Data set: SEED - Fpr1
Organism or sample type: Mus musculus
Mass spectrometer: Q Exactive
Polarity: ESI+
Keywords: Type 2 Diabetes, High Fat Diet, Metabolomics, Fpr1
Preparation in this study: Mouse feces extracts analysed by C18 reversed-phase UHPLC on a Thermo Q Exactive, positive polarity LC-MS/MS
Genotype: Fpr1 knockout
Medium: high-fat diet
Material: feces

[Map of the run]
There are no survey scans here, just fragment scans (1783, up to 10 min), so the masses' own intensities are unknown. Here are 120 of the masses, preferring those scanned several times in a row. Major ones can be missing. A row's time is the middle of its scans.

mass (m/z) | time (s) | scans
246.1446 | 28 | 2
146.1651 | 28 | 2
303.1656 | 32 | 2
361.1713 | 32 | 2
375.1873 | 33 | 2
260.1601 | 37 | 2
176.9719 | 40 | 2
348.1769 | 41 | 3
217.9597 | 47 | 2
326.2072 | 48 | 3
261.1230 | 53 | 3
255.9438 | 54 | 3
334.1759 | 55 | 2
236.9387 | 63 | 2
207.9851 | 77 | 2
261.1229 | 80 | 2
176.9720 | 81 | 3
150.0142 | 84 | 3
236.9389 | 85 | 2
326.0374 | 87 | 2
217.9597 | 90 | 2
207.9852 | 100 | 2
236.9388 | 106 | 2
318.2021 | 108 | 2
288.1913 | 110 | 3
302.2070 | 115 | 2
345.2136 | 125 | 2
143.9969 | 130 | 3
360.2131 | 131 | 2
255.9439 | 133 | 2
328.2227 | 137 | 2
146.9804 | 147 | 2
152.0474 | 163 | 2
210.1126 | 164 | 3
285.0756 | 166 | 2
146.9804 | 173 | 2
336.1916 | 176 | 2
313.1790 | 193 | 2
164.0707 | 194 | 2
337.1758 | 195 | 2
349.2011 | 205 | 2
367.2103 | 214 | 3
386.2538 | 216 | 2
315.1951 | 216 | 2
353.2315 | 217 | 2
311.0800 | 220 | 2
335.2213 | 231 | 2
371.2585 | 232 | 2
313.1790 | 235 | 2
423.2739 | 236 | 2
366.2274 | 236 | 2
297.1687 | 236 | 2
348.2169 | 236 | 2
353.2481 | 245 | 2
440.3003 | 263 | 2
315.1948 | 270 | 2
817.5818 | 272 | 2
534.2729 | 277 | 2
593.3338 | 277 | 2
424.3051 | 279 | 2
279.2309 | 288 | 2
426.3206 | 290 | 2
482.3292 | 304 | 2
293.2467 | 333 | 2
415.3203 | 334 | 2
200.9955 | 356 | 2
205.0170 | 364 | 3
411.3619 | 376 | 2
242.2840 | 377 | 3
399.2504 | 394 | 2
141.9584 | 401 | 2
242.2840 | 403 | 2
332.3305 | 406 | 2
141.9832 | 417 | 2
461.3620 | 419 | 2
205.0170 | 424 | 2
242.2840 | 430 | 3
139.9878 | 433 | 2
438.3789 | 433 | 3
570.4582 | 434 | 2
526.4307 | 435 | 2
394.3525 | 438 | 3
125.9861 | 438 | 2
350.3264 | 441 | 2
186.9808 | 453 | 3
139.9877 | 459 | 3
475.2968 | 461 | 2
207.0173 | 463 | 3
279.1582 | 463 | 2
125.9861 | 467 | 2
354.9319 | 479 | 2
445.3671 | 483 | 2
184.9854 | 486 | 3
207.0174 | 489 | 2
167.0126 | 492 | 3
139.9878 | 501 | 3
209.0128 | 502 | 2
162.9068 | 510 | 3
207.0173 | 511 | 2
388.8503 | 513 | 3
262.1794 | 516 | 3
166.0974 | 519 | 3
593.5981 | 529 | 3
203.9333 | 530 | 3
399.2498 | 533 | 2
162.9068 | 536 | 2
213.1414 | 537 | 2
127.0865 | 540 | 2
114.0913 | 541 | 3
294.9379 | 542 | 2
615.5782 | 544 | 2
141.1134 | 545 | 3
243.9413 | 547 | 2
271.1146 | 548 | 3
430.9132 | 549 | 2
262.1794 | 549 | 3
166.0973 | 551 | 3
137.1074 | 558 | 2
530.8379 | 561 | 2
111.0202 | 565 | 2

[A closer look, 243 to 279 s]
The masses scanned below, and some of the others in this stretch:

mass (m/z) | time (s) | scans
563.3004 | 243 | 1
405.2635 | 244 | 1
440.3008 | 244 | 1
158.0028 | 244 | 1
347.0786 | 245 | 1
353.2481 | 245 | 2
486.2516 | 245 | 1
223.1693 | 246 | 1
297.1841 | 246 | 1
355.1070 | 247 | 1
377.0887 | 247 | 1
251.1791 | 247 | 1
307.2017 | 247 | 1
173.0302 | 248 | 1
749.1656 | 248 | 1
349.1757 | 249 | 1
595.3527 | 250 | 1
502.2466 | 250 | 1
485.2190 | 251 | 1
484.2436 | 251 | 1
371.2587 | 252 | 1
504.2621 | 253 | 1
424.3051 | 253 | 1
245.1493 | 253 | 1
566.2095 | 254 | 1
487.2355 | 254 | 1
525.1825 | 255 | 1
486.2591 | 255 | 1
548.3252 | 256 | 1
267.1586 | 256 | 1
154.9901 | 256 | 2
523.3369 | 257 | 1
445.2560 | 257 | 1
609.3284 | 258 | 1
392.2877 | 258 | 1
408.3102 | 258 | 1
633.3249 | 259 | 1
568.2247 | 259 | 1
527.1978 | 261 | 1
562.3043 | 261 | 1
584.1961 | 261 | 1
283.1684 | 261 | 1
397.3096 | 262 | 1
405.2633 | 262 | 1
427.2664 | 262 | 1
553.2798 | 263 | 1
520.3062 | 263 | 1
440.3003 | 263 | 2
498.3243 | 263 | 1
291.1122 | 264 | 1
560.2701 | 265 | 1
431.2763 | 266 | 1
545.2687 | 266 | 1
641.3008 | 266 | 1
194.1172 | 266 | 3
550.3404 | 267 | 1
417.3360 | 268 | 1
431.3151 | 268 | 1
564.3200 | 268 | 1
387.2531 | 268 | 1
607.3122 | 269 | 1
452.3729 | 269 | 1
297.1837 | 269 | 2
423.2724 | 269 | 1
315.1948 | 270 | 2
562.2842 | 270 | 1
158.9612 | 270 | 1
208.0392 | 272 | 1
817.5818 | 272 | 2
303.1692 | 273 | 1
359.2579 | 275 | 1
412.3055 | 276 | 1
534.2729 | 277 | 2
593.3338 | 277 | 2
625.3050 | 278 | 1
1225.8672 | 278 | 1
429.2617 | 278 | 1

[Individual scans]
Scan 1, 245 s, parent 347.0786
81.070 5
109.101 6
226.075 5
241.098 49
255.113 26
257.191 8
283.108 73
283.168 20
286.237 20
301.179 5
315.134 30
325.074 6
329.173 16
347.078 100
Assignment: Tentative composition C13H16N4NaO4S+. Another ion of the same compound would help confirm this. Some main peaks are unassigned, so the spectrum may be mixed.

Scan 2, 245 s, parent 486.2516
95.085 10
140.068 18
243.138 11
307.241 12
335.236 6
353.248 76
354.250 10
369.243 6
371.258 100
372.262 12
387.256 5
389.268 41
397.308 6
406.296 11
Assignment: Likely formula C24H36O7S ([M+NH4]+, ion C24H40NO7S+).

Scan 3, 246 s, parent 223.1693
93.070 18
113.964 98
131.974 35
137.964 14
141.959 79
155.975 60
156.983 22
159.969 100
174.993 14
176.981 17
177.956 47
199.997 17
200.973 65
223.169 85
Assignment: Composition C14H23O2+; not identified further. A better scan would help confirm this. Some main peaks are unassigned, so the spectrum may be mixed.

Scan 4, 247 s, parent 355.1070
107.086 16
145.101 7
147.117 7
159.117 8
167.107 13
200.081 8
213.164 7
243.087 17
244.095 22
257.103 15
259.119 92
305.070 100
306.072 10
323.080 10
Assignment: Likely formula C14H18N4O5S ([M+H]+, ion C14H19N4O5S+). Estimated probability 0.84.
Peak assignments: 323.080: C13H15N4O4S+ loss of CH4O | 305.070: C13H13N4O3S+ | 259.119: C13H15N4O2+ loss of CH4O3S | 257.103: C13H13N4O2+ | 244.095: C12H12N4O2+• | 243.087: C12H11N4O2+ | 200.081: C11H10N3O+ loss of C3H9NO4S | 167.107: C10H15O2+ loss of C4H4N4O3S | 159.117: C12H15+ loss of C2H4N4O5S | 147.117: C11H15+ | 145.101: C11H13+ | 107.086: C8H11+

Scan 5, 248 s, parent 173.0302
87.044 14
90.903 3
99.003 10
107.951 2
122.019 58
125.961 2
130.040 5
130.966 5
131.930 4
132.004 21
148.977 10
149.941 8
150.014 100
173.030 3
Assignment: Reads as inorganic or metal-containing ion. A better scan would help confirm this. Estimated probability 0.78.

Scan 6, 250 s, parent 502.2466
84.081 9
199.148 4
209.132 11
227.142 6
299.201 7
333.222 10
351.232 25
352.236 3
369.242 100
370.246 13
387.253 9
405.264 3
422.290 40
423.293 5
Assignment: Composition C24H40NO8S+; not identified further.

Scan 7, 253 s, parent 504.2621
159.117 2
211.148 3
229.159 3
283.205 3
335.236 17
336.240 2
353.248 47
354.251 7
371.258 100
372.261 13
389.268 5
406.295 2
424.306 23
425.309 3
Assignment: Tentative composition C24H42NO8S+.

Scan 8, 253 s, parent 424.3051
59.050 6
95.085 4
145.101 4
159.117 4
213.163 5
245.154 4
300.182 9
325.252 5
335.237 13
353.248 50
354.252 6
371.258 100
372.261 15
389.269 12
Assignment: Likely 3-Dehydrocholic acid, CC(CCC(=O)O)C1CCC2C3C(O)CC4CC(=O)CCC4(C)C3CC(O)C12C or a close isomer (C24H38O5, [M+NH4]+). Estimated probability 0.81.
Peak assignments: 389.269: C24H37O4+ loss of H2O + NH3 | 371.258: C24H35O3+ loss of 2 H2O + NH3 | 353.248: C24H33O2+ | 335.237: C24H31O+ | 325.252: C23H33O+ | 300.182: C15H26NO5+ loss of C9H16 | 213.163: C16H21+ | 159.117: C12H15+ | 59.050: C3H7O+
Candidates for C24H38O5 [M+NH4]+, with the chance of each: 3-Dehydrocholic acid, CC(CCC(=O)O)C1CCC2C3C(O)CC4CC(=O)CCC4(C)C3CC(O)C12C: 31% | 6alpha,7alpha-Dihydroxy-3-oxo-5beta-cholan-24-oic Acid, CC(CCC(=O)O)C1CCC2C3C(O)C(O)C4CC(=O)CCC4(C)C3CCC12C: 6% | 6beta,12alpha-Dihydroxy-3-oxo-5beta-cholan-24-oic Acid, CC(CCC(=O)O)C1CCC2C3CC(O)C4CC(=O)CCC4(C)C3CC(O)C12C: 5% | CC(CCC(=O)O)C1CCC2C3CCC4CC(O)CC(=O)C4(C)C3CC(O)C12C: 5% | something else: 53%

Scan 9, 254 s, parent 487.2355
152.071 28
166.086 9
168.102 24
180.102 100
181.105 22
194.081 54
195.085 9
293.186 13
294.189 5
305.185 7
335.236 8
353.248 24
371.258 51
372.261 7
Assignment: Tentative composition C24H39O8S+. A better scan would help confirm this. Some main peaks are unassigned, so the spectrum may be mixed.

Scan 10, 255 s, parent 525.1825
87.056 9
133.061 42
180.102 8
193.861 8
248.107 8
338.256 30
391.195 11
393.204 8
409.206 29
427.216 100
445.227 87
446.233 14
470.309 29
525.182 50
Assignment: Precursor loses SO3 to 445.227. Low-mass fragments fit 87.056 C3H7N2O+.

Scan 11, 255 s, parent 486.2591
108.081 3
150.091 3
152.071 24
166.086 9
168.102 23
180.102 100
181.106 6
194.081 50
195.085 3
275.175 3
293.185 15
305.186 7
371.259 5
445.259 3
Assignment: Likely formula C26H35N3O6 ([M+H]+, ion C26H36N3O6+). Estimated probability 0.81.
Peak assignments: 371.259: C24H35O3+ loss of C2HN3O3 | 305.186: C17H25N2O3+ loss of C9H11NO3 | 293.185: C16H25N2O3+ loss of C10H11NO3 | 194.081: C10H12NO3+ | 180.102: C10H14NO2+ | 168.102: C9H14NO2+ | 166.086: C9H12NO2+ | 152.071: C8H10NO2+
Candidates for C26H35N3O6 [M+H]+, with the chance of each: CCC1C(=O)NC(Cc2[nH]c(Cc3[nH]c(C=O)c(C)c3CCC(=O)O)c(CCC(=O)O)c2C)C1C (in silico): 12% | something else: 88%

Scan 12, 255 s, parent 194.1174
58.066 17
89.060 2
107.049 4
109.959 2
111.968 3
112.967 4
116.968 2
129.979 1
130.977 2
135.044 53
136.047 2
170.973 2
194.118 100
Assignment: [M]+ of C11H16NO2; best candidate, uncertain: (4-carboxyphenyl)methyl-trimethylazanium, C[N+](C)(C)Cc1ccc(C(=O)O)cc1. Estimated probability 0.57.
Peak assignments: 194.118: C11H16NO2+ precursor | 135.044: C8H7O2+ loss of C3H9N | 107.049: C7H7O+ loss of C4H9NO | 58.066: C3H8N+ loss of C8H8O2
Candidates for C11H16NO2 [M]+, with the chance of each: (4-carboxyphenyl)methyl-trimethylazanium, C[N+](C)(C)Cc1ccc(C(=O)O)cc1: 57% | (3-carboxyphenyl)methyl-trimethylazanium, C[N+](C)(C)Cc1cccc(C(=O)O)c1: 6% | something else: 37%

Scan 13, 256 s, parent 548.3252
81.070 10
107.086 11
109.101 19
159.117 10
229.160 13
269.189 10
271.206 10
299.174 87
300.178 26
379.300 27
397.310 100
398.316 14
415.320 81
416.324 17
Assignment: Composition C27H50NO8S+; not identified further. A better scan would help confirm this.

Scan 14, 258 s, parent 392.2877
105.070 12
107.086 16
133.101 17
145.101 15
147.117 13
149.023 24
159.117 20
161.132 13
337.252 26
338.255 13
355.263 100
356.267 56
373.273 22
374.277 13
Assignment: Likely 12-Ketolithocholic acid, CC(CCC(=O)O)C1CCC2C3CCC4CC(O)CCC4(C)C3CC(=O)C12C or a close isomer (C24H38O4, [M+H]+). Estimated probability 0.78. Class: Steroids and steroid derivatives. What was isolated is the M+1 isotope of that ion.

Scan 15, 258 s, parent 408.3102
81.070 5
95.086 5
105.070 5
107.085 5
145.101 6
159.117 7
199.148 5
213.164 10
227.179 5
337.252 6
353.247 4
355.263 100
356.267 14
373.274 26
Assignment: [M+NH4]+ of C24H38O4; a weak lead is 7alpha-hydroxy-3-oxo-5beta-cholan-24-oate, CC(CCC(=O)O)C1CCC2C3C(O)CC4CC(=O)CCC4(C)C3CCC12C or something close to it. Estimated probability 0.69.
Peak assignments: 373.274: C24H37O3+ loss of H2O + NH3 | 355.263: C24H35O2+ loss of 2 H2O + NH3 | 337.252: C24H33O+ | 213.164: C16H21+ | 199.148: C15H19+ | 159.117: C12H15+ | 145.101: C11H13+ | 107.085: C8H11+ | 105.070: C8H9+ | 95.086: C7H11+ | 81.070: C6H9+

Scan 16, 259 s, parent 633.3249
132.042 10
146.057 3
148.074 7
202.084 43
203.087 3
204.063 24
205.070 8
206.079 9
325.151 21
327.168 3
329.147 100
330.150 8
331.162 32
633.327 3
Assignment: Likely formula C33H46N4O7 ([M+Na]+, ion C33H46N4NaO7+). Another ion of the same compound would help confirm this. Estimated probability 0.74.
Peak assignments: 633.327: C33H46N4NaO7+ precursor | 206.079: C9H13NNaO3+ | 204.063: C9H11NNaO3+ | 202.084: C10H13NNaO2+ | 148.074: C7H11NNaO+ | 132.042: C6H7NNaO+

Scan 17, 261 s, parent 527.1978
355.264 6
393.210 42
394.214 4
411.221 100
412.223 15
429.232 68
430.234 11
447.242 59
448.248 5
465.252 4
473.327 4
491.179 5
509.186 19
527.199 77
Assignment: Precursor loses H2O to 509.186, SO3 to 447.242.

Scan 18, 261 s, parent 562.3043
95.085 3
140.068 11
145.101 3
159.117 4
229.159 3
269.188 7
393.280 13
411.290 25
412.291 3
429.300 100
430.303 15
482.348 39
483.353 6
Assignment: Composition C27H48NO9S+; not identified further. A better scan would help confirm this.

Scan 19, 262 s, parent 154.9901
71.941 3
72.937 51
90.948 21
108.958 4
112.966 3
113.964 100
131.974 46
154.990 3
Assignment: Reads as inorganic or metal-containing ion. Estimated probability 0.80.

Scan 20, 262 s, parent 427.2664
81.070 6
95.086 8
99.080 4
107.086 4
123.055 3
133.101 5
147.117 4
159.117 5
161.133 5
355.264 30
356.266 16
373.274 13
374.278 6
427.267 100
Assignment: Composition C21H40NaO7+; not identified further. Another ion of the same compound would help confirm this.

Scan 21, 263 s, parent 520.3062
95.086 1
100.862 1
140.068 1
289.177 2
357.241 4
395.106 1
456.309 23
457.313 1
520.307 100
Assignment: Tentative composition C27H47NNaO5S+. Estimated probability 0.69.
Peak assignments: 520.307: C27H47NNaO5S+ precursor | 456.309: C26H43NNaO4+ loss of CH4OS | 357.241: C21H34NaO3+ loss of C6H13NO2S | 289.177: C16H26NaO3+
Candidates for C27H47NO5S [M+Na]+, with the chance of each: CC(CCC(=O)NCCS(C)=O)C1CCC2C3C(O)CC4CC(O)CCC4(C)C3CC(O)C12C: 14% | something else: 86%

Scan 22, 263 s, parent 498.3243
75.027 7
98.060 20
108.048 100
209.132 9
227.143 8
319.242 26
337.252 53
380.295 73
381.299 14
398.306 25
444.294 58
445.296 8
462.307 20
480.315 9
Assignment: [M+H]+ of C27H47NO5S; best candidate, uncertain: CC(CCC(=O)NCCS(C)=O)C1CCC2C3C(O)CC4CC(O)CCC4(C)C3CC(O)C12C. Estimated probability 0.56.
Peak assignments: 480.315: C27H46NO4S+ loss of H2O | 444.294: C27H42NO2S+ loss of 3 H2O | 398.306: C26H40NO2+ | 380.295: C26H38NO+ | 337.252: C24H33O+ | 319.242: C24H31+ | 227.143: C16H19O+ | 209.132: C16H17+ | 108.048: C3H10NOS+ | 98.060: C5H8NO+ | 75.027: C3H7S+
Candidates for C27H47NO5S [M+H]+, with the chance of each: CC(CCC(=O)NCCS(C)=O)C1CCC2C3C(O)CC4CC(O)CCC4(C)C3CC(O)C12C: 56% | something else: 44%

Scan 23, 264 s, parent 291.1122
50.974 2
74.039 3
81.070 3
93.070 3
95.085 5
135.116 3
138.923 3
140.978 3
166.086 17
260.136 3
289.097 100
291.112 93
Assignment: Tentative formulas, best first: C18H15N2O2+ 0.81; C10H19N4O4S+ 0.16. Top candidate: [M+H]+ of C18H14N2O2.

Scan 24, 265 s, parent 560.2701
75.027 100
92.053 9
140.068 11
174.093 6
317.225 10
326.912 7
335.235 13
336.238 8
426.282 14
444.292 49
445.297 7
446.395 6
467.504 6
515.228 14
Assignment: Tentative composition C27H46NO7S2+. Estimated probability 0.67.
Peak assignments: 426.282: C24H42O4S+• | 317.225: C24H29+ | 92.053: C3H10NS+ | 75.027: C3H7S+

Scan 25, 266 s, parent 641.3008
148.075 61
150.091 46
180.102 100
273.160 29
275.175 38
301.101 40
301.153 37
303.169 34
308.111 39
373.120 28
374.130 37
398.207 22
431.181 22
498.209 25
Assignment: Low-mass fragments fit 150.091 C9H12NO+.

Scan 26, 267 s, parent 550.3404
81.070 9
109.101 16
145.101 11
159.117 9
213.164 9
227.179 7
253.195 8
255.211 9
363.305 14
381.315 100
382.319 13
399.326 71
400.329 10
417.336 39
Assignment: Likely formula C27H48O8S ([M+NH4]+, ion C27H52NO8S+).

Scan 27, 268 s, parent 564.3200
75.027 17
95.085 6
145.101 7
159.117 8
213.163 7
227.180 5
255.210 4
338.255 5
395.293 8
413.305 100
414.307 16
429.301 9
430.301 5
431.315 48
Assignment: Likely formula C27H46O9S ([M+NH4]+, ion C27H50NO9S+).

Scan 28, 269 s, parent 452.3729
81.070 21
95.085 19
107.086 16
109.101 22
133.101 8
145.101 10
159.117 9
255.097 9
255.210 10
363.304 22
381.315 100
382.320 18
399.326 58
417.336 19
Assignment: Likely formula C27H46O4 ([M+NH4]+, ion C27H50NO4+). Estimated probability 0.95.
Peak assignments: 417.336: C27H45O3+ loss of H2O + NH3 | 399.326: C27H43O2+ loss of 2 H2O + NH3 | 381.315: C27H41O+ | 363.304: C27H39+ | 159.117: C12H15+ | 145.101: C11H13+ | 133.101: C10H13+ | 109.101: C8H13+ | 107.086: C8H11+ | 95.085: C7H11+ | 81.070: C6H9+
Candidates for C27H46O4 [M+NH4]+, with the chance of each: 3alpha,7alpha,12alpha-trihydroxy-5beta-cholestan-26-al, CC(C=O)CCCC(C)C1CCC2C3C(O)CC4CC(O)CCC4(C)C3CC(O)C12C: 12% | 5-Cholestene-3beta,7alpha,12alpha,25-tetrol, CC(CCCC(C)(C)O)C1CCC2C3C(O)C=C4CC(O)CCC4(C)C3CC(O)C12C: 4% | CC(CCC(O)C(C)(C)O)C1CCC2C3C(O)CC4CC(=O)CCC4(C)C3CCC12C: 3% | something else: 81%

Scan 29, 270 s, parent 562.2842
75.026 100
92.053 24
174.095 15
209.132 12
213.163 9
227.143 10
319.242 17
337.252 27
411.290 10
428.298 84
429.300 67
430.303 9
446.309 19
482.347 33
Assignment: Likely formula C27H47NO7S2 ([M+H]+, ion C27H48NO7S2+). Estimated probability 0.74. Class: Steroids and steroid derivatives.
Peak assignments: 482.347: C27H48NO6+ loss of OS2 | 337.252: C24H33O+ | 319.242: C24H31+ | 227.143: C16H19O+ | 213.163: C16H21+ | 209.132: C16H17+ | 174.095: C8H16NOS+ | 92.053: C3H10NS+ | 75.026: C3H7S+
Candidates for C27H47NO7S2 [M+H]+, with the chance of each: CSCCNC(=O)CCC(C)C1CCC2C3C(O)CC4CC(OS(=O)(=O)O)CCC4(C)C3CC(O)C12C (in silico): 12% | CSCCNC(=O)CCC(C)C1CCC2C3C(OS(=O)(=O)O)CC4CC(O)CCC4(C)C3CC(O)C12C (in silico): 4% | something else: 84%

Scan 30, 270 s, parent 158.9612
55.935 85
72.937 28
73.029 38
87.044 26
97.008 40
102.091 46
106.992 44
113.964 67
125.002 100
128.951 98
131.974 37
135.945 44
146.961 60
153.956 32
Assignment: Reads as inorganic or metal-containing ion. Estimated probability 0.80.

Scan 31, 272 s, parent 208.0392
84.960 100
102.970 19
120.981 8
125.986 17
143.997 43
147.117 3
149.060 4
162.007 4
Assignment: Probably not a sample metabolite as such: calcium adduct ion, CaC7H10N3O2+. Estimated probability 0.80.

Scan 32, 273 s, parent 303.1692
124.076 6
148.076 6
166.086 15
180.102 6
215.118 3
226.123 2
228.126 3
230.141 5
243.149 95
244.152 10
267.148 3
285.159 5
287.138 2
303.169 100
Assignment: [M+H]+ of C17H22N2O3; a weak lead is CCC1=C(C)C(=O)NC1=Cc1[nH]c(C)c(CCC(=O)O)c1C or something close to it. Estimated probability 0.52.
Peak assignments: 303.169: C17H23N2O3+ precursor | 285.159: C17H21N2O2+ loss of H2O | 243.149: C15H19N2O+ loss of C2H4O2 | 180.102: C10H14NO2+ loss of C7H9NO | 166.086: C9H12NO2+ loss of C8H11NO | 148.076: C9H10NO+ loss of C8H13NO2 | 124.076: C7H10NO+ loss of C10H13NO2
Candidates for C17H22N2O3 [M+H]+, with the chance of each: CCC1=C(C)C(=O)NC1=Cc1[nH]c(C)c(CCC(=O)O)c1C: 29% | CCC1=C(CC)C(=Cc2[nH]cc(CCC(=O)O)c2C)NC1=O: 5% | CCC1=C(C)C(=O)NC1=Cc1cc(C)c(CCCC(=O)O)[nH]1: 4% | something else: 62%

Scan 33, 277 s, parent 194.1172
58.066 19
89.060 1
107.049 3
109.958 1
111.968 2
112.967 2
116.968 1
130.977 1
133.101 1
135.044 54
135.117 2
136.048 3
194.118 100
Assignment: [M]+ of C11H16NO2; best candidate, uncertain: (4-carboxyphenyl)methyl-trimethylazanium, C[N+](C)(C)Cc1ccc(C(=O)O)cc1. Estimated probability 0.57.
Peak assignments: 194.118: C11H16NO2+ precursor | 135.117: C10H15+ loss of CHNO2 | 135.044: C8H7O2+ loss of C3H9N | 107.049: C7H7O+ loss of C4H9NO | 58.066: C3H8N+ loss of C8H8O2
Candidates for C11H16NO2 [M]+, with the chance of each: (4-carboxyphenyl)methyl-trimethylazanium, C[N+](C)(C)Cc1ccc(C(=O)O)cc1: 57% | (3-carboxyphenyl)methyl-trimethylazanium, C[N+](C)(C)Cc1cccc(C(=O)O)c1: 6% | something else: 37%

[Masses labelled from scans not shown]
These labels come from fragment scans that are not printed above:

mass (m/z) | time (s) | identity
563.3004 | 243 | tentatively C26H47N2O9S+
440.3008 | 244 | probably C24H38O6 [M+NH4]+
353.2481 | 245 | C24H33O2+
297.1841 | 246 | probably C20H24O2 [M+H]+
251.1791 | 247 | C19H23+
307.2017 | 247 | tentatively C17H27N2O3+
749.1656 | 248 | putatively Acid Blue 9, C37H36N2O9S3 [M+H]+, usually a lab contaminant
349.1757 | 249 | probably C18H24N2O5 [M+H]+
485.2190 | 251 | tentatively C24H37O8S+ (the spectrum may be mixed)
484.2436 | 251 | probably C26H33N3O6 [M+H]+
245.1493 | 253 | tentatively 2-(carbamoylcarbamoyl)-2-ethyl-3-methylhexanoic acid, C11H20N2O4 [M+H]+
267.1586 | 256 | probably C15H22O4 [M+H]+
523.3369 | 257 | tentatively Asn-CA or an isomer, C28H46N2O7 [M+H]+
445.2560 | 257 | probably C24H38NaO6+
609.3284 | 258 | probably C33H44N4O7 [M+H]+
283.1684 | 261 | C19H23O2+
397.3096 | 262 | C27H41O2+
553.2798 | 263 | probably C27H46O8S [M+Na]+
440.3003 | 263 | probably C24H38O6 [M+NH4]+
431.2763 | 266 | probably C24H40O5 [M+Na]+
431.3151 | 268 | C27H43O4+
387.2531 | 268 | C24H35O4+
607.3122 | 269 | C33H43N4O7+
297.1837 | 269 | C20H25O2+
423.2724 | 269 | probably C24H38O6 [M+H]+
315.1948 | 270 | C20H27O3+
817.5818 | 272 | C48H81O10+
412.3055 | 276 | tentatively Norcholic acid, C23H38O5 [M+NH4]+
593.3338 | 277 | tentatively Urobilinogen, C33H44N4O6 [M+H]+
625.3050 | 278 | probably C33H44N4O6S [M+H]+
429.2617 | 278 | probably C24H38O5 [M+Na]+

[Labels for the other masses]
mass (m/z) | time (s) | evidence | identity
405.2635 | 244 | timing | probably [M+H-H2O]+ of the molecule that gives 440.3008 (C24H38O6)
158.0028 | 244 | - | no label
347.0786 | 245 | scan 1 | tentatively C13H16N4NaO4S+ (the spectrum may be mixed)
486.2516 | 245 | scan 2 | probably C24H36O7S [M+NH4]+
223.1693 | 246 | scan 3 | probably C14H23O2+ (the spectrum may be mixed)
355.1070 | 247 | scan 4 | probably C14H18N4O5S [M+H]+
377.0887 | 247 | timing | probably [M+Na]+ of the molecule that gives 355.1070 (C14H18N4O5S)
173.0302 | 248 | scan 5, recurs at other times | probably an inorganic or metal-containing ion (perhaps background, or a peak's tail)
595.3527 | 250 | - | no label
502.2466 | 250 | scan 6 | probably C24H40NO8S+
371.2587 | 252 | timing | probably [M+H-2H2O]+ of the molecule that gives 424.3051 (likely 3-Dehydrocholic acid or an isomer)
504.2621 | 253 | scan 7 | tentatively C24H42NO8S+
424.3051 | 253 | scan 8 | likely 3-Dehydrocholic acid or an isomer, C24H38O5 [M+NH4]+
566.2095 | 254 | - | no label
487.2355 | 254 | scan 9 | tentatively C24H39O8S+ (the spectrum may be mixed)
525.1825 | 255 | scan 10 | no label
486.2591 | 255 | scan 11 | probably C26H35N3O6 [M+H]+
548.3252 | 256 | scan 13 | probably C27H50NO8S+
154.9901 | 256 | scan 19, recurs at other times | probably an inorganic or metal-containing ion (perhaps background, or a peak's tail)
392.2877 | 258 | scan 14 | perhaps an isotope peak of C24H39O4+
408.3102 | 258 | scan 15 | tentatively 7alpha-hydroxy-3-oxo-5beta-cholan-24-oate or an isomer, C24H38O4 [M+NH4]+
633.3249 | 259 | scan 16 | probably C33H46N4O7 [M+Na]+
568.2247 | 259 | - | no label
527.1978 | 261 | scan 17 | no label
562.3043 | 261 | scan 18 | probably C27H48NO9S+
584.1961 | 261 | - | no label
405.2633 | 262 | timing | probably [M+H-H2O]+ of the molecule that gives 440.3003 (C24H38O6)
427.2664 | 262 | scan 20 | probably C21H40NaO7+
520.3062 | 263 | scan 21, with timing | probably [M+Na]+ of the molecule that gives 498.3243 (C27H47NO5S)
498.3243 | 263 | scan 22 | tentatively CC(CCC(=O)NCCS(C)=O)C1CCC2C3C(O)CC4CC(O)CCC4(C)C3CC(O)C12C, C27H47NO5S [M+H]+
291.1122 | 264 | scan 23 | no label
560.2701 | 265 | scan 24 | tentatively C27H46NO7S2+
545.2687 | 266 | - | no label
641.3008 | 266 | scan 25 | no label
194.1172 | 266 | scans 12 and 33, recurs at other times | tentatively (4-carboxyphenyl)methyl-trimethylazanium, C11H16NO2 [M]+, usually a lab contaminant (perhaps background, or a peak's tail)
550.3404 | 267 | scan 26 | probably C27H48O8S [M+NH4]+
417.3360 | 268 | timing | probably [M+H-H2O]+ of the molecule that gives 452.3729 (C27H46O4)
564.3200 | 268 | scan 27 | probably C27H46O9S [M+NH4]+
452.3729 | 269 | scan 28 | probably C27H46O4 [M+NH4]+
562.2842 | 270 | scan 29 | probably C27H47NO7S2 [M+H]+
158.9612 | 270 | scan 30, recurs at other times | probably an inorganic or metal-containing ion (perhaps background, or a peak's tail)
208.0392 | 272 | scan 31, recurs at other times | probably a calcium adduct ion (perhaps background, or a peak's tail)
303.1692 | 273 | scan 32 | tentatively CCC1=C(C)C(=O)NC1=Cc1[nH]c(C)c(CCC(=O)O)c1C or an isomer, C17H22N2O3 [M+H]+
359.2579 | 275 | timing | probably [M+H-2H2O]+ of the molecule that gives 412.3055 (tentatively Norcholic acid)
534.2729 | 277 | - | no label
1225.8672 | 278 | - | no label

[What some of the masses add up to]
- At 244 s, 2 masses probably come from one molecule, C24H38O6: 440.3008 [M+NH4]+ and 405.2635 [M+H-H2O]+.
- At 247 s, 2 masses probably come from one molecule, C14H18N4O5S: 355.1070 [M+H]+ and 377.0887 [M+Na]+.
- At 253 s, 2 masses probably come from one molecule, likely 3-Dehydrocholic acid or an isomer (C24H38O5): 424.3051 [M+NH4]+ and 371.2587 [M+H-2H2O]+.
- At 263 s, 2 masses probably come from one molecule, C24H38O6: 440.3003 [M+NH4]+ and 405.2633 [M+H-H2O]+.
- At 263 s, 2 masses probably come from one molecule, tentatively CC(CCC(=O)NCCS(C)=O)C1CCC2C3C(O)CC4CC(O)CCC4(C)C3CC(O)C12C (C27H47NO5S): 498.3243 [M+H]+ and 520.3062 [M+Na]+.
- At 269 s, 2 masses probably come from one molecule, C27H46O4: 452.3729 [M+NH4]+ and 417.3360 [M+H-H2O]+.
- At 276 s, 2 masses probably come from one molecule, tentatively Norcholic acid (C23H38O5): 412.3055 [M+NH4]+ and 359.2579 [M+H-2H2O]+.